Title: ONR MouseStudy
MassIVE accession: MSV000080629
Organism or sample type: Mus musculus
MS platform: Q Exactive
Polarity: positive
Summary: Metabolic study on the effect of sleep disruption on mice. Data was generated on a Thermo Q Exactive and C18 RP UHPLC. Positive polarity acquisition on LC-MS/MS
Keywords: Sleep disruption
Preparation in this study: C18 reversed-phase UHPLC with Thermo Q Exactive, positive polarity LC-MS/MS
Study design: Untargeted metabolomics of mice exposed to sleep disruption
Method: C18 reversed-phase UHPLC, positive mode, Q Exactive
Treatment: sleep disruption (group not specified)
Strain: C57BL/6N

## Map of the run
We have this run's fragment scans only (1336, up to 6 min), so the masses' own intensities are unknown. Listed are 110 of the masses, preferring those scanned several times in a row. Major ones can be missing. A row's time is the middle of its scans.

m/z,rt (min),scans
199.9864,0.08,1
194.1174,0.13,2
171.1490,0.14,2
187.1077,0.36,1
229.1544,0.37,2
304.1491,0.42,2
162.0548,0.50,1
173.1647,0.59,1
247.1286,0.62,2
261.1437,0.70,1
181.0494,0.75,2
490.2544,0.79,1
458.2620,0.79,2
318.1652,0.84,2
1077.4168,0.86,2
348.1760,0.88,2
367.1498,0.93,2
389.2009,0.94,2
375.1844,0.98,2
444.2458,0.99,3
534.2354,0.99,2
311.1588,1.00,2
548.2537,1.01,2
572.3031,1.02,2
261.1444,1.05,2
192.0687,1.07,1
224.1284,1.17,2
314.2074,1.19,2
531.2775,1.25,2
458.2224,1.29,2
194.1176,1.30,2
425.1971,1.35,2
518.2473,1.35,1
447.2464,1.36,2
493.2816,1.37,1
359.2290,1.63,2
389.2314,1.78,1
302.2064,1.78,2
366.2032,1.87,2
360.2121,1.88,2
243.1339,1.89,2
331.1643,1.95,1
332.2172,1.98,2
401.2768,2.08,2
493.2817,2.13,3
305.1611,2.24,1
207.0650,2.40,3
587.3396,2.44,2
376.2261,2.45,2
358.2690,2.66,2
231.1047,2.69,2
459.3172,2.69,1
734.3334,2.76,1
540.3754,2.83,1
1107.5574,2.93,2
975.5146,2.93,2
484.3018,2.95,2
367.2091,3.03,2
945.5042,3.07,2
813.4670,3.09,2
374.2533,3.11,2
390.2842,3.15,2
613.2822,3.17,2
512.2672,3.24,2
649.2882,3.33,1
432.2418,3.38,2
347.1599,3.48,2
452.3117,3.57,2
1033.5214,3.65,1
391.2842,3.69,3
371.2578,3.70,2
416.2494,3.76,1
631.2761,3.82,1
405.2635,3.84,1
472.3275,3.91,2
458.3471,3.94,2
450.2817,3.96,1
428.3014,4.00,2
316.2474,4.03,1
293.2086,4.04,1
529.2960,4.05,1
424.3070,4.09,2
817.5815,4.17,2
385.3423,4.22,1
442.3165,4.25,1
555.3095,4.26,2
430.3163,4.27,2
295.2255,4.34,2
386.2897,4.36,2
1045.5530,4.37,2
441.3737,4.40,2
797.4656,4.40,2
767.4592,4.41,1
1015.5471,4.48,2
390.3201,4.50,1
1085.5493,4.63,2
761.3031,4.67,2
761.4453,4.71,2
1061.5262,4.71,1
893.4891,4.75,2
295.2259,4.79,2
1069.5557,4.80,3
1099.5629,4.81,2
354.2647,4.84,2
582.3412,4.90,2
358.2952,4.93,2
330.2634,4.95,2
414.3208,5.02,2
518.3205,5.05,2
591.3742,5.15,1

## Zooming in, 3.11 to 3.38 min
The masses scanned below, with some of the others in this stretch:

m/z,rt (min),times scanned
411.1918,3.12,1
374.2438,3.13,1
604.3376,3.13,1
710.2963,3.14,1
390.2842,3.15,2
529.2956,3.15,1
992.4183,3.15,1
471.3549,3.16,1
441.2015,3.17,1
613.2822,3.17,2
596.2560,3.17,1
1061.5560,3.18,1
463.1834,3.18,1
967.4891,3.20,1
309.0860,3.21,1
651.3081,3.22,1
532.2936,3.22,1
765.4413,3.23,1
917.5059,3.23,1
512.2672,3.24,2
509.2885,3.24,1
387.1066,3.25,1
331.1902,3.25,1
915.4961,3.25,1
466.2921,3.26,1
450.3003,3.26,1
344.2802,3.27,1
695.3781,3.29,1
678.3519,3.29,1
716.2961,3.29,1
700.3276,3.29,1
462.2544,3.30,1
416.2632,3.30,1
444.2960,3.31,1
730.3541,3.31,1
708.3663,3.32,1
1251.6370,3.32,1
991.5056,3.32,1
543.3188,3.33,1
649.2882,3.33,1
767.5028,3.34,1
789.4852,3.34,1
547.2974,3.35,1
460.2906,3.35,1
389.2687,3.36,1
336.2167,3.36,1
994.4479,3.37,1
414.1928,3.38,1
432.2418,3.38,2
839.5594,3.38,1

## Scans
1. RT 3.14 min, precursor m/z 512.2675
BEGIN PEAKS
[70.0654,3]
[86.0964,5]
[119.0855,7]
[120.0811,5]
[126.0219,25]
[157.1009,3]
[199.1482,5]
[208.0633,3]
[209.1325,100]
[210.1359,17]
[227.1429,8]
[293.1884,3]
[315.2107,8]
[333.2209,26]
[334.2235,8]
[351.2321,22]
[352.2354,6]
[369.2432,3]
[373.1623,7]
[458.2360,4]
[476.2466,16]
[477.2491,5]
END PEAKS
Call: C26H42NO7S+; most likely C26H41NO7S as [M+H]+. No structure assigned. Estimated probability 0.77. Class: Steroids and steroid derivatives.
Structure candidates for C26H41NO7S [M+H]+, most likely first: CC(CCC(=O)NCCS(=O)(=O)O)C1CCC2C3C(O)CC4=CC(=O)CCC4(C)C3CC(O)C12C (in silico): 11% | something else: 89%
Peak assignments: 86.0964 C5H12N+ | 119.0855 C9H11+ | 120.0811 C8H10N+ | 126.0219 C2H8NO3S+ | 199.1482 C15H19+ | 209.1325 C16H17+ | 227.1429 C16H19O+ | 315.2107 C24H27+ | 333.2209 C24H29O+ | 351.2321 C24H31O2+ | 476.2466 C26H38NO5S+

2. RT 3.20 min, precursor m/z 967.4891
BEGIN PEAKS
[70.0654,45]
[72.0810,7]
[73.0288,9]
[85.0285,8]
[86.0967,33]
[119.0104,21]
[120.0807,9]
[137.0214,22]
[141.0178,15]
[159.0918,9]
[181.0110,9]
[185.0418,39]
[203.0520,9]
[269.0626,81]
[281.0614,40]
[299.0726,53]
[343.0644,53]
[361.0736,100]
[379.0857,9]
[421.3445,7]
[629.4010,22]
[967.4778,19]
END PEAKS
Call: Low-mass fragments fit 159.0918 C10H11N2+, 120.0807 C8H10N+, 86.0967 C5H12N+, 85.0285 C4H5O2+, 73.0288 C3H5O2+, 72.0810 C4H10N+, 70.0654 C4H8N+. Often a marker: 86.0967 (leucine or isoleucine immonium), 70.0654 (proline immonium); isomers are possible.

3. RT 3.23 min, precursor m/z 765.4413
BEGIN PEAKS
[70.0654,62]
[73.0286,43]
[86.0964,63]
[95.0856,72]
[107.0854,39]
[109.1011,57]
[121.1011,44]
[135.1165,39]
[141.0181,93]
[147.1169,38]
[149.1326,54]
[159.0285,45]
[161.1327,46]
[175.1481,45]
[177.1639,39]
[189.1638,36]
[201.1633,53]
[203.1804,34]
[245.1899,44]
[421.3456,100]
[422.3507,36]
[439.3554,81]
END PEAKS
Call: Low-mass fragments fit 161.1327 C12H17+, 149.1326 C11H17+, 147.1169 C11H15+, 135.1165 C10H15+, 121.1011 C9H13+, 109.1011 C8H13+, 107.0854 C8H11+, 95.0856 C7H11+, 86.0964 C5H12N+, 73.0286 C3H5O2+, 70.0654 C4H8N+. Often a marker: 86.0964 (leucine or isoleucine immonium), 70.0654 (proline immonium); isomers are possible.

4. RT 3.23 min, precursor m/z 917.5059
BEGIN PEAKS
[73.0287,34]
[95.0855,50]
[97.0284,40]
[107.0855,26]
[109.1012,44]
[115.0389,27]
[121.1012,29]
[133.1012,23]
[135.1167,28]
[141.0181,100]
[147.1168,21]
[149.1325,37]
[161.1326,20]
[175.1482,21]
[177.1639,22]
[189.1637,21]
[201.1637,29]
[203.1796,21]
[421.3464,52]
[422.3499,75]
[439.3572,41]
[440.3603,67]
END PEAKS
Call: Ion formula probably C46H75O18+. The selected precursor is its M+2 isotope peak. Estimated probability 0.78.

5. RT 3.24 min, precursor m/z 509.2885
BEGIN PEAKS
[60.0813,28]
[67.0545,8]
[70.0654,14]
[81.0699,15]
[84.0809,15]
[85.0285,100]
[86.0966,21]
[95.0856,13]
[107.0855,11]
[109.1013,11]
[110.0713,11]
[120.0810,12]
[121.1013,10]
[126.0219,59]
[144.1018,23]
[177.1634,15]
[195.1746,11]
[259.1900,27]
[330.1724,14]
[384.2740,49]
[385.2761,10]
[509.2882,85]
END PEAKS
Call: C23H45N2O8S+; most likely C23H44N2O8S as [M+H]+. No structure assigned. Estimated probability 0.95. Class: Fatty Acyls.
Structure candidates for C23H44N2O8S [M+H]+, most likely first: C[N+](C)(C)CC(CC(=O)[O-])OC(=O)CCCCCCCCCCCCC(=O)NCCS(=O)(=O)O (in silico): 22% | something else: 78%
Peak assignments: 60.0813 C3H10N+ | 67.0545 C5H7+ | 70.0654 C4H8N+ | 81.0699 C6H9+ | 84.0809 C5H10N+ | 85.0285 C4H5O2+ | 86.0966 C5H12N+ | 95.0856 C7H11+ | 107.0855 C8H11+ | 109.1013 C8H13+ | 120.0810 C8H10N+ | 121.1013 C9H13+ | 126.0219 C2H8NO3S+ | 144.1018 C7H14NO2+ | 177.1634 C13H21+ | 195.1746 C13H23O+ | 259.1900 C14H27O4+ | 330.1724 C16H28NO4S+ | 384.2740 C21H38NO5+ | 509.2882 precursor

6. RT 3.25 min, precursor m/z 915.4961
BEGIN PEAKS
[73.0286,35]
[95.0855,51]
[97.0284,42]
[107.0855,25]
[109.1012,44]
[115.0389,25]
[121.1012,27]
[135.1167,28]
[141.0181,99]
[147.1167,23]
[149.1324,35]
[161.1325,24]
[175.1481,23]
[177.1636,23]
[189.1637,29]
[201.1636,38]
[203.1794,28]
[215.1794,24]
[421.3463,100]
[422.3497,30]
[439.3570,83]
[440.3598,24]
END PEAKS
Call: The ion is C46H75O18+. Estimated probability 0.99.
Peak assignments: 73.0286 C3H5O2+ | 95.0855 C7H11+ | 97.0284 C5H5O2+ | 107.0855 C8H11+ | 109.1012 C8H13+ | 115.0389 C5H7O3+ | 121.1012 C9H13+ | 135.1167 C10H15+ | 141.0181 C6H5O4+ | 147.1167 C11H15+ | 149.1324 C11H17+ | 161.1325 C12H17+ | 175.1481 C13H19+ | 177.1636 C13H21+ | 189.1637 C14H21+ | 201.1636 C15H21+ | 203.1794 C15H23+ | 215.1794 C16H23+ | 421.3463 C30H45O+ | 439.3570 C30H47O2+

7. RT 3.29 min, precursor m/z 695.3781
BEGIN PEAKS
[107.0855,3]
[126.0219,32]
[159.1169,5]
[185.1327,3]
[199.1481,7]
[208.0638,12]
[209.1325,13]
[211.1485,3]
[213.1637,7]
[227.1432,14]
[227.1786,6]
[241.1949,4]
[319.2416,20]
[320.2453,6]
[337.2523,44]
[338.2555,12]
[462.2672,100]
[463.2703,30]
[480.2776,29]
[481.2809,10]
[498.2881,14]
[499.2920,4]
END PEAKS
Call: [M+NH4]+ of C32H55NO12S; a weak lead is CC(CCC(=O)NCCS(=O)(=O)O)C1CCC2C3C(O)CC4CC(OC5OC(CO)C(O)C(O)C5O)CCC4(C)C3CC(O)C12C or something close to it. Estimated probability 0.52.
Structure candidates for C32H55NO12S [M+NH4]+, most likely first: CC(CCC(=O)NCCS(=O)(=O)O)C1CCC2C3C(O)CC4CC(OC5OC(CO)C(O)C(O)C5O)CCC4(C)C3CC(O)C12C: 17% | something else: 83%
Peak assignments: 126.0219 C2H8NO3S+ | 159.1169 C12H15+ | 199.1481 C15H19+ | 208.0638 C7H14NO4S+ | 213.1637 C16H21+ | 227.1432 C16H19O+ | 227.1786 C17H23+ | 462.2672 C22H40NO9+ | 480.2776 C22H42NO10+

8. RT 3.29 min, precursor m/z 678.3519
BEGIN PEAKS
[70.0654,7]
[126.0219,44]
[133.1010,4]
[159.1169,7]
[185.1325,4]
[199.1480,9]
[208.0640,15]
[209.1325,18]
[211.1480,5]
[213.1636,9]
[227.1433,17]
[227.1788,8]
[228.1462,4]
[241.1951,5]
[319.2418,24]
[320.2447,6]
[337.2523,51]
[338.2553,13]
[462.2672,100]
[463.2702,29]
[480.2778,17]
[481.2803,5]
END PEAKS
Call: Elutes with scan 7, and the two masses fit one molecule, C32H55NO12S, as [M+NH4]+ there and [M+H]+ here. [M+H]+ of C32H55NO12S; a weak lead is CC(CCC(=O)NCCS(=O)(=O)O)C1CCC2C3C(O)CC4CC(OC5OC(CO)C(O)C(O)C5O)CCC4(C)C3CC(O)C12C or something close to it. Estimated probability 0.52. Class: Steroids and steroid derivatives.
Structure candidates for C32H55NO12S [M+H]+, most likely first: CC(CCC(=O)NCCS(=O)(=O)O)C1CCC2C3C(O)CC4CC(OC5OC(CO)C(O)C(O)C5O)CCC4(C)C3CC(O)C12C: 43% | something else: 57%
Peak assignments: 70.0654 C4H8N+ | 126.0219 C2H8NO3S+ | 159.1169 C12H15+ | 199.1480 C15H19+ | 208.0640 C7H14NO4S+ | 209.1325 C16H17+ | 211.1480 C16H19+ | 213.1636 C16H21+ | 227.1433 C16H19O+ | 227.1788 C17H23+ | 241.1951 C18H25+ | 319.2418 C24H31+ | 337.2523 C24H33O+ | 462.2672 C22H40NO9+

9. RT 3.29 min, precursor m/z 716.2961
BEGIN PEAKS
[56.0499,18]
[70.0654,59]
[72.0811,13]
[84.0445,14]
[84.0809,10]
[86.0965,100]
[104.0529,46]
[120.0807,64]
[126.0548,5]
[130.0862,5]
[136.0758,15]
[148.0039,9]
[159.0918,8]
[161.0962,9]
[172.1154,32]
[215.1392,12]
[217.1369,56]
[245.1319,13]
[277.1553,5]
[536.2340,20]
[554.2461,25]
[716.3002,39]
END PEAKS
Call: Mass differences fit C6H10O5 to 554.2461, C6H12O6 to 536.2340. Low-mass fragments fit 159.0918 C10H11N2+, 136.0758 C8H10NO+, 130.0862 C6H12NO2+, 120.0807 C8H10N+, 86.0965 C5H12N+, 84.0809 C5H10N+, 84.0445 C4H6NO+, 72.0811 C4H10N+, 70.0654 C4H8N+, 56.0499 C3H6N+. Often a marker: 120.0807 (phenylalanine immonium), 86.0965 (leucine or isoleucine immonium), 70.0654 (proline immonium); isomers are possible.

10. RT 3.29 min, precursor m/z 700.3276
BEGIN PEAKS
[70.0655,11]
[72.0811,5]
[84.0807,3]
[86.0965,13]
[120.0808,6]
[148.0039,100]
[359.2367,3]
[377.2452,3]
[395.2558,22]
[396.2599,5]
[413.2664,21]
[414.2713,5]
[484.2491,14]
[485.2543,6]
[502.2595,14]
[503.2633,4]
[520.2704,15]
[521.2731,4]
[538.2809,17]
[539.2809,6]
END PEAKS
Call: Ion formula probably C35H48N5O8S+. The selected precursor is its M+2 isotope peak.

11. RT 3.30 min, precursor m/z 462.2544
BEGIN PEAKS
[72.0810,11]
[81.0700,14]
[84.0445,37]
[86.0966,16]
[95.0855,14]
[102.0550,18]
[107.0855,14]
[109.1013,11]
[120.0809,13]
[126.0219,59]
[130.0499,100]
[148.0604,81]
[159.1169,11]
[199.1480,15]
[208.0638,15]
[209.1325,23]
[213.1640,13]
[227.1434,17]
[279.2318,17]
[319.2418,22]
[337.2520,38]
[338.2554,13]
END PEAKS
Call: Low-mass fragments fit 159.1169 C12H15+, 130.0499 C5H8NO3+, 120.0809 C8H10N+, 109.1013 C8H13+, 107.0855 C8H11+, 102.0550 C4H8NO2+, 95.0855 C7H11+, 86.0966 C5H12N+, 84.0445 C4H6NO+, 81.0700 C6H9+, 72.0810 C4H10N+. Often a marker: 86.0966 (leucine or isoleucine immonium), 84.0445 (glutamate or glutamine fragment); isomers are possible.

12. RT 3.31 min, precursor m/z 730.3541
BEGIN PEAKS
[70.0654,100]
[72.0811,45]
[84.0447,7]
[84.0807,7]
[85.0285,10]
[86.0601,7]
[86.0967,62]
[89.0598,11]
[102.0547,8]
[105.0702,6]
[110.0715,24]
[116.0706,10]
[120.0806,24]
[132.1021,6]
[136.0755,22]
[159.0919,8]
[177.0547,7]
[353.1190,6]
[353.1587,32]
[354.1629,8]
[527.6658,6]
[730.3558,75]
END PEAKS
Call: Ion formula probably C38H48N7O8+. Estimated probability 0.54.
Peak assignments: 70.0654 C4H8N+ | 72.0811 C4H10N+ | 84.0447 C4H6NO+ | 84.0807 C5H10N+ | 85.0285 C4H5O2+ | 86.0601 C4H8NO+ | 86.0967 C5H12N+ | 102.0547 C4H8NO2+ | 105.0702 C8H9+ | 110.0715 C5H8N3+ | 116.0706 C5H10NO2+ | 120.0806 C8H10N+ | 132.1021 C6H14NO2+ | 136.0755 C8H10NO+ | 159.0919 C10H11N2+ | 177.0547 C10H9O3+ | 353.1190 C13H17N6O6+ | 353.1587 C18H25O7+ | 730.3558 precursor

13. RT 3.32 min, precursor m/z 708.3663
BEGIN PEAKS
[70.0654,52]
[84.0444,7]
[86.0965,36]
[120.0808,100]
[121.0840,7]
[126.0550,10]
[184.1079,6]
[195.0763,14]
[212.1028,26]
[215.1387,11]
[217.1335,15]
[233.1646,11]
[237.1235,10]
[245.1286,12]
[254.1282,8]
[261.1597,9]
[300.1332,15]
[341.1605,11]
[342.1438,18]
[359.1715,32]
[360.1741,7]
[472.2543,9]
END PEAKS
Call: Low-mass fragments fit 126.0550 C6H8NO2+, 120.0808 C8H10N+, 86.0965 C5H12N+, 84.0444 C4H6NO+, 70.0654 C4H8N+. Often a marker: 120.0808 (phenylalanine immonium), 86.0965 (leucine or isoleucine immonium), 70.0654 (proline immonium); isomers are possible.

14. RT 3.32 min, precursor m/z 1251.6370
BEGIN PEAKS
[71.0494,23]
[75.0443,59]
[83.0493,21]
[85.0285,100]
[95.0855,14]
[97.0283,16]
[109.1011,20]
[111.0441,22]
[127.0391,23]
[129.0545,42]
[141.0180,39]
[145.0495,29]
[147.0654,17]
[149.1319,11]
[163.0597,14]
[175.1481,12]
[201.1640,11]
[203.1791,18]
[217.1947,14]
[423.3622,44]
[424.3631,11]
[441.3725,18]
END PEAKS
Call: [M+H]+ of C60H98O27; a weak lead is CC1OC(OC2C(OC3C(OC4C(O)C(C(=O)O)OC(OC5CCC6(C)C(CCC7(C)C6CC=C6C8CC(C)(C)CCC8(CO)C(O)CC67C)C5(C)C)C4OC4OC(CO)C(O)C(O)C4O)OC(CO)C(O)C3O)OC(C)C(O)C2O)C(O)C(O)C1O or something close to it. Estimated probability 0.51.
Peak assignments: 71.0494 C4H7O+ | 75.0443 C3H7O2+ | 83.0493 C5H7O+ | 85.0285 C4H5O2+ | 95.0855 C7H11+ | 97.0283 C5H5O2+ | 109.1011 C8H13+ | 111.0441 C6H7O2+ | 127.0391 C6H7O3+ | 129.0545 C6H9O3+ | 141.0180 C6H5O4+ | 145.0495 C6H9O4+ | 147.0654 C6H11O4+ | 149.1319 C11H17+ | 163.0597 C6H11O5+ | 175.1481 C13H19+ | 201.1640 C15H21+ | 203.1791 C15H23+ | 217.1947 C16H25+ | 423.3622 C30H47O+ | 441.3725 C30H49O2+

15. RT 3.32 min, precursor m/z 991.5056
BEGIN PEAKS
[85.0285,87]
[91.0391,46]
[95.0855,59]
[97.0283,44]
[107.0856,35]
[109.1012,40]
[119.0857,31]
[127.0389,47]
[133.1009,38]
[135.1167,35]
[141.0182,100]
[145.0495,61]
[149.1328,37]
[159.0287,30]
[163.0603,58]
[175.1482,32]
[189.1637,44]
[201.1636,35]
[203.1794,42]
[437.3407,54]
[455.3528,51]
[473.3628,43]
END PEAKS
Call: Low-mass fragments fit 149.1328 C11H17+, 135.1167 C10H15+, 133.1009 C10H13+, 127.0389 C6H7O3+, 119.0857 C9H11+, 109.1012 C8H13+, 107.0856 C8H11+, 97.0283 C5H5O2+, 95.0855 C7H11+, 91.0391 C3H7O3+, 85.0285 C4H5O2+.

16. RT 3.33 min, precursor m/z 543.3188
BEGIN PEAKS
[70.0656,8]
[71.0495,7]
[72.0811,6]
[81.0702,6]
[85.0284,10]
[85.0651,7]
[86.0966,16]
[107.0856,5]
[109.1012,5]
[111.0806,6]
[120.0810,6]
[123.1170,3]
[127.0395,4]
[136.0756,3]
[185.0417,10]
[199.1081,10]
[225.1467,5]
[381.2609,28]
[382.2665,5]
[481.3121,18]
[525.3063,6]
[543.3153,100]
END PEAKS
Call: Low-mass fragments fit 127.0395 C6H7O3+, 123.1170 C9H15+, 120.0810 C8H10N+, 111.0806 C7H11O+, 109.1012 C8H13+, 107.0856 C8H11+, 86.0966 C5H12N+, 85.0651 C5H9O+, 85.0284 C4H5O2+, 81.0702 C6H9+, 72.0811 C4H10N+, 71.0495 C4H7O+, 70.0656 C4H8N+. Often a marker: 120.0810 (phenylalanine immonium), 86.0966 (leucine or isoleucine immonium), 70.0656 (proline immonium); isomers are possible.

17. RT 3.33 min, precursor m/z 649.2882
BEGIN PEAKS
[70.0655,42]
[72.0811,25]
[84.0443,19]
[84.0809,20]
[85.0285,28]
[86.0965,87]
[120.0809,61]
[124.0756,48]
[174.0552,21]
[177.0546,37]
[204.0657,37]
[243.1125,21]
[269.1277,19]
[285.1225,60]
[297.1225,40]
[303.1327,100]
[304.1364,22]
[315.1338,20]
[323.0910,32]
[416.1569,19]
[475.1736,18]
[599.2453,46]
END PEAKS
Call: Low-mass fragments fit 124.0756 C7H10NO+, 120.0809 C8H10N+, 86.0965 C5H12N+, 85.0285 C4H5O2+, 84.0809 C5H10N+, 84.0443 C4H6NO+, 72.0811 C4H10N+, 70.0655 C4H8N+. Often a marker: 120.0809 (phenylalanine immonium), 86.0965 (leucine or isoleucine immonium), 84.0809 (lysine or pipecolate immonium); isomers are possible.

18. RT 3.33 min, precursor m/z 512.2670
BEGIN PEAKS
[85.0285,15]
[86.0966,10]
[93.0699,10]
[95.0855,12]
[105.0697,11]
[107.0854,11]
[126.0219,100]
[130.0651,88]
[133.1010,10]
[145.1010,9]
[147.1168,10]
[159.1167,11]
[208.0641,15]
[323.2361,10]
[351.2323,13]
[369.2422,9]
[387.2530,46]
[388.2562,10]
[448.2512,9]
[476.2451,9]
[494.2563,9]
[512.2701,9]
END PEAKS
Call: C26H42NO7S+; most likely C26H41NO7S as [M+H]+. No structure assigned. Estimated probability 0.88.
Peak assignments: 85.0285 C4H5O2+ | 86.0966 C5H12N+ | 93.0699 C7H9+ | 95.0855 C7H11+ | 105.0697 C8H9+ | 107.0854 C8H11+ | 126.0219 C2H8NO3S+ | 130.0651 C9H8N+ | 133.1010 C10H13+ | 145.1010 C11H13+ | 147.1168 C11H15+ | 159.1167 C12H15+ | 208.0641 C7H14NO4S+ | 323.2361 C23H31O+ | 351.2323 C24H31O2+ | 369.2422 C24H33O3+ | 387.2530 C24H35O4+ | 448.2512 C25H38NO4S+ | 476.2451 C26H38NO5S+ | 494.2563 C26H40NO6S+ | 512.2701 precursor

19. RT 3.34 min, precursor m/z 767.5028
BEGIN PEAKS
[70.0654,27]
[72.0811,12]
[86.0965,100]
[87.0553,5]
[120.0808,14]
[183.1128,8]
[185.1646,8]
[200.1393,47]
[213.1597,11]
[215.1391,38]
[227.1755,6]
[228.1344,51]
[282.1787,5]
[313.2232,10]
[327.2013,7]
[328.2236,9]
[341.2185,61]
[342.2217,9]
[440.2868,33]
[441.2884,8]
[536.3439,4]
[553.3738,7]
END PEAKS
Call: C37H67N8O9+; most likely C37H66N8O9 as [M+H]+. No structure assigned. Estimated probability 0.83. Class: Carboxylic acids and derivatives.
Peak assignments: 70.0654 C4H8N+ | 72.0811 C4H10N+ | 86.0965 C5H12N+ | 87.0553 C3H7N2O+ | 120.0808 C8H10N+ | 183.1128 C9H15N2O2+ | 185.1646 C10H21N2O+ | 200.1393 C9H18N3O2+ | 213.1597 C11H21N2O2+ | 215.1391 C10H19N2O3+ | 227.1755 C12H23N2O2+ | 228.1344 C10H18N3O3+ | 313.2232 C15H29N4O3+ | 536.3439 C27H46N5O6+ | 553.3738 C31H53O8+

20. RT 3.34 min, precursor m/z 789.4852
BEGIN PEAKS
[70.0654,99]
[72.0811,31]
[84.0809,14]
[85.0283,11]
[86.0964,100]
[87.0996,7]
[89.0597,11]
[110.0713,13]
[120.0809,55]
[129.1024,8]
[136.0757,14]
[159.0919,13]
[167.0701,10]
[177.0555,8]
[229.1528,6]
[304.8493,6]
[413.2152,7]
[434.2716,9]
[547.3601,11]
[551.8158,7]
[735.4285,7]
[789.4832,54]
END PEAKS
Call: Elutes with scan 19, and together they fit one molecule, C37H66N8O9, as [M+H]+ there and [M+Na]+ here. The ion is then C37H66N8NaO9+.
Peak assignments: 70.0654 C4H8N+ | 72.0811 C4H10N+ | 84.0809 C5H10N+ | 85.0283 C4H5O2+ | 86.0964 C5H12N+ | 110.0713 C5H8N3+ | 120.0809 C8H10N+ | 129.1024 C6H13N2O+ | 136.0757 C8H10NO+ | 159.0919 C10H11N2+ | 167.0701 C9H11O3+ | 177.0555 C10H9O3+ | 789.4832 precursor

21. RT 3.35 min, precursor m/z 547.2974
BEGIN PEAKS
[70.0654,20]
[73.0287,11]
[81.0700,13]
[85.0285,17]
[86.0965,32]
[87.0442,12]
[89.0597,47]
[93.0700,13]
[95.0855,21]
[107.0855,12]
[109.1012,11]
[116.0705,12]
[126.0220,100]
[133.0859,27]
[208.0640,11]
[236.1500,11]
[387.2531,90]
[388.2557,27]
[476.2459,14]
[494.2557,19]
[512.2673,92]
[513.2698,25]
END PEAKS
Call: Low-mass fragments fit 133.0859 C6H13O3+, 116.0705 C5H10NO2+, 109.1012 C8H13+, 107.0855 C8H11+, 95.0855 C7H11+, 93.0700 C7H9+, 89.0597 C4H9O2+, 87.0442 C4H7O2+, 86.0965 C5H12N+, 85.0285 C4H5O2+, 81.0700 C6H9+, 73.0287 C3H5O2+, 70.0654 C4H8N+. Often a marker: 133.0859 (polyethylene glycol unit), 89.0597 (polyethylene glycol unit), 86.0965 (leucine or isoleucine immonium); isomers are possible.

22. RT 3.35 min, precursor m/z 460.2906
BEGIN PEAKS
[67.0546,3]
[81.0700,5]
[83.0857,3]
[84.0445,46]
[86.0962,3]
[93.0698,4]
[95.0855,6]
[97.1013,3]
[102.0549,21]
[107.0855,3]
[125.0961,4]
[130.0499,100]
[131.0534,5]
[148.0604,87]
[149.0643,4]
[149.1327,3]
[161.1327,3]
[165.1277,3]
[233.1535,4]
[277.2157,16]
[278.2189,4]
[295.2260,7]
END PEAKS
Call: C23H42NO8+; most likely C23H41NO8 as [M+H]+. No structure assigned. Estimated probability 0.94. Class: Carboxylic acids and derivatives.
Peak assignments: 81.0700 C6H9+ | 84.0445 C4H6NO+ | 95.0855 C7H11+ | 102.0549 C4H8NO2+ | 130.0499 C5H8NO3+ | 148.0604 C5H10NO4+ | 233.1535 C15H21O2+ | 277.2157 C18H29O2+ | 295.2260 C18H31O3+

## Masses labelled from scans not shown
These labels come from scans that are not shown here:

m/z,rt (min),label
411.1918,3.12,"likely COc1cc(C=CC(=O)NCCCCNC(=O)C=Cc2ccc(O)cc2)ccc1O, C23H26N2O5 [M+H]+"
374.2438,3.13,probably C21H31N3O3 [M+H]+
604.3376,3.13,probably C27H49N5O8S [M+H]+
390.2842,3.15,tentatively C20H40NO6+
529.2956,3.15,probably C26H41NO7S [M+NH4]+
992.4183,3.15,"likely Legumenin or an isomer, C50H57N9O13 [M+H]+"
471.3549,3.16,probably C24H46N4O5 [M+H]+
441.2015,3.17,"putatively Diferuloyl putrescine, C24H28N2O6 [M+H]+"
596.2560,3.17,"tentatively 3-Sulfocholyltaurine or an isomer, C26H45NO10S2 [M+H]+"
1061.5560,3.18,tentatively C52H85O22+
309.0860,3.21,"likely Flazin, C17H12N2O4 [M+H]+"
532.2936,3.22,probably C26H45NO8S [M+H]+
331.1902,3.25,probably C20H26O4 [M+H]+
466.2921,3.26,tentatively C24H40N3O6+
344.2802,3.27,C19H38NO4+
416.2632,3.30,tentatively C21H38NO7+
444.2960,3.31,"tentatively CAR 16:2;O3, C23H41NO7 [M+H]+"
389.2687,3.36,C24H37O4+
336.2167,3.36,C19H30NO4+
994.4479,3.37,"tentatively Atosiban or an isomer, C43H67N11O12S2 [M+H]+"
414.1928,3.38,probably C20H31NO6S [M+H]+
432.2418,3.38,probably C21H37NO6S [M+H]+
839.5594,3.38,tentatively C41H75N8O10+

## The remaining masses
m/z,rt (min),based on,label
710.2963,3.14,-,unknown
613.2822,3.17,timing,probably [M+NH4]+ of the molecule that gives 596.2560 (tentatively 3-Sulfocholyltaurine or an isomer)
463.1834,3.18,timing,probably [M+Na]+ of the molecule that gives 441.2015 (putatively Diferuloyl putrescine)
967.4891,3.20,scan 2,unknown
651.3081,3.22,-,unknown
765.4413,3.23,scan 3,unknown
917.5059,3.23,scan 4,perhaps an isotope peak of C46H75O18+
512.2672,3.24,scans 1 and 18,probably C26H41NO7S [M+H]+
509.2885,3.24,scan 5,probably C23H44N2O8S [M+H]+
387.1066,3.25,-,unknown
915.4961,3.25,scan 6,C46H75O18+
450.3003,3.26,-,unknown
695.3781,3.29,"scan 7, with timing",probably [M+NH4]+ of the molecule that gives 678.3519 (C32H55NO12S)
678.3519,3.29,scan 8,"tentatively CC(CCC(=O)NCCS(=O)(=O)O)C1CCC2C3C(O)CC4CC(OC5OC(CO)C(O)C(O)C5O)CCC4(C)C3CC(O)C12C or an isomer, C32H55NO12S [M+H]+"
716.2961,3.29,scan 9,unknown
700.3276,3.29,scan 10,perhaps an isotope peak of C35H48N5O8S+
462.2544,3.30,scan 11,unknown
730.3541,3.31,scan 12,tentatively C38H48N7O8+
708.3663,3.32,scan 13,unknown
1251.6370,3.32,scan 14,"tentatively CC1OC(OC2C(OC3C(OC4C(O)C(C(=O)O)OC(OC5CCC6(C)C(CCC7(C)C6CC=C6C8CC(C)(C)CCC8(CO)C(O)CC67C)C5(C)C)C4OC4OC(CO)C(O)C(O)C4O)OC(CO)C(O)C3O)OC(C)C(O)C2O)C(O)C(O)C1O or an isomer, C60H98O27 [M+H]+"
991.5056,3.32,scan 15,unknown
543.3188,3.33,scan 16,unknown
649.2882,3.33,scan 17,unknown
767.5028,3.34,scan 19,probably C37H66N8O9 [M+H]+
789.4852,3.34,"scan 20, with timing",probably [M+Na]+ of the molecule that gives 767.5028 (C37H66N8O9)
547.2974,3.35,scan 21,unknown
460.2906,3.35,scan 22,probably C23H41NO8 [M+H]+

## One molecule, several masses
- At 3.17 min, 2 masses probably come from one molecule, putatively Diferuloyl putrescine (C24H28N2O6): 441.2015 [M+H]+ and 463.1834 [M+Na]+.
- At 3.17 min, 2 masses probably come from one molecule, tentatively 3-Sulfocholyltaurine or an isomer (C26H45NO10S2): 596.2560 [M+H]+ and 613.2822 [M+NH4]+.
- At 3.29 min, 2 masses probably come from one molecule, tentatively CC(CCC(=O)NCCS(=O)(=O)O)C1CCC2C3C(O)CC4CC(OC5OC(CO)C(O)C(O)C5O)CCC4(C)C3CC(O)C12C or an isomer (C32H55NO12S): 678.3519 [M+H]+ and 695.3781 [M+NH4]+.
- At 3.34 min, 2 masses probably come from one molecule, C37H66N8O9: 767.5028 [M+H]+ and 789.4852 [M+Na]+.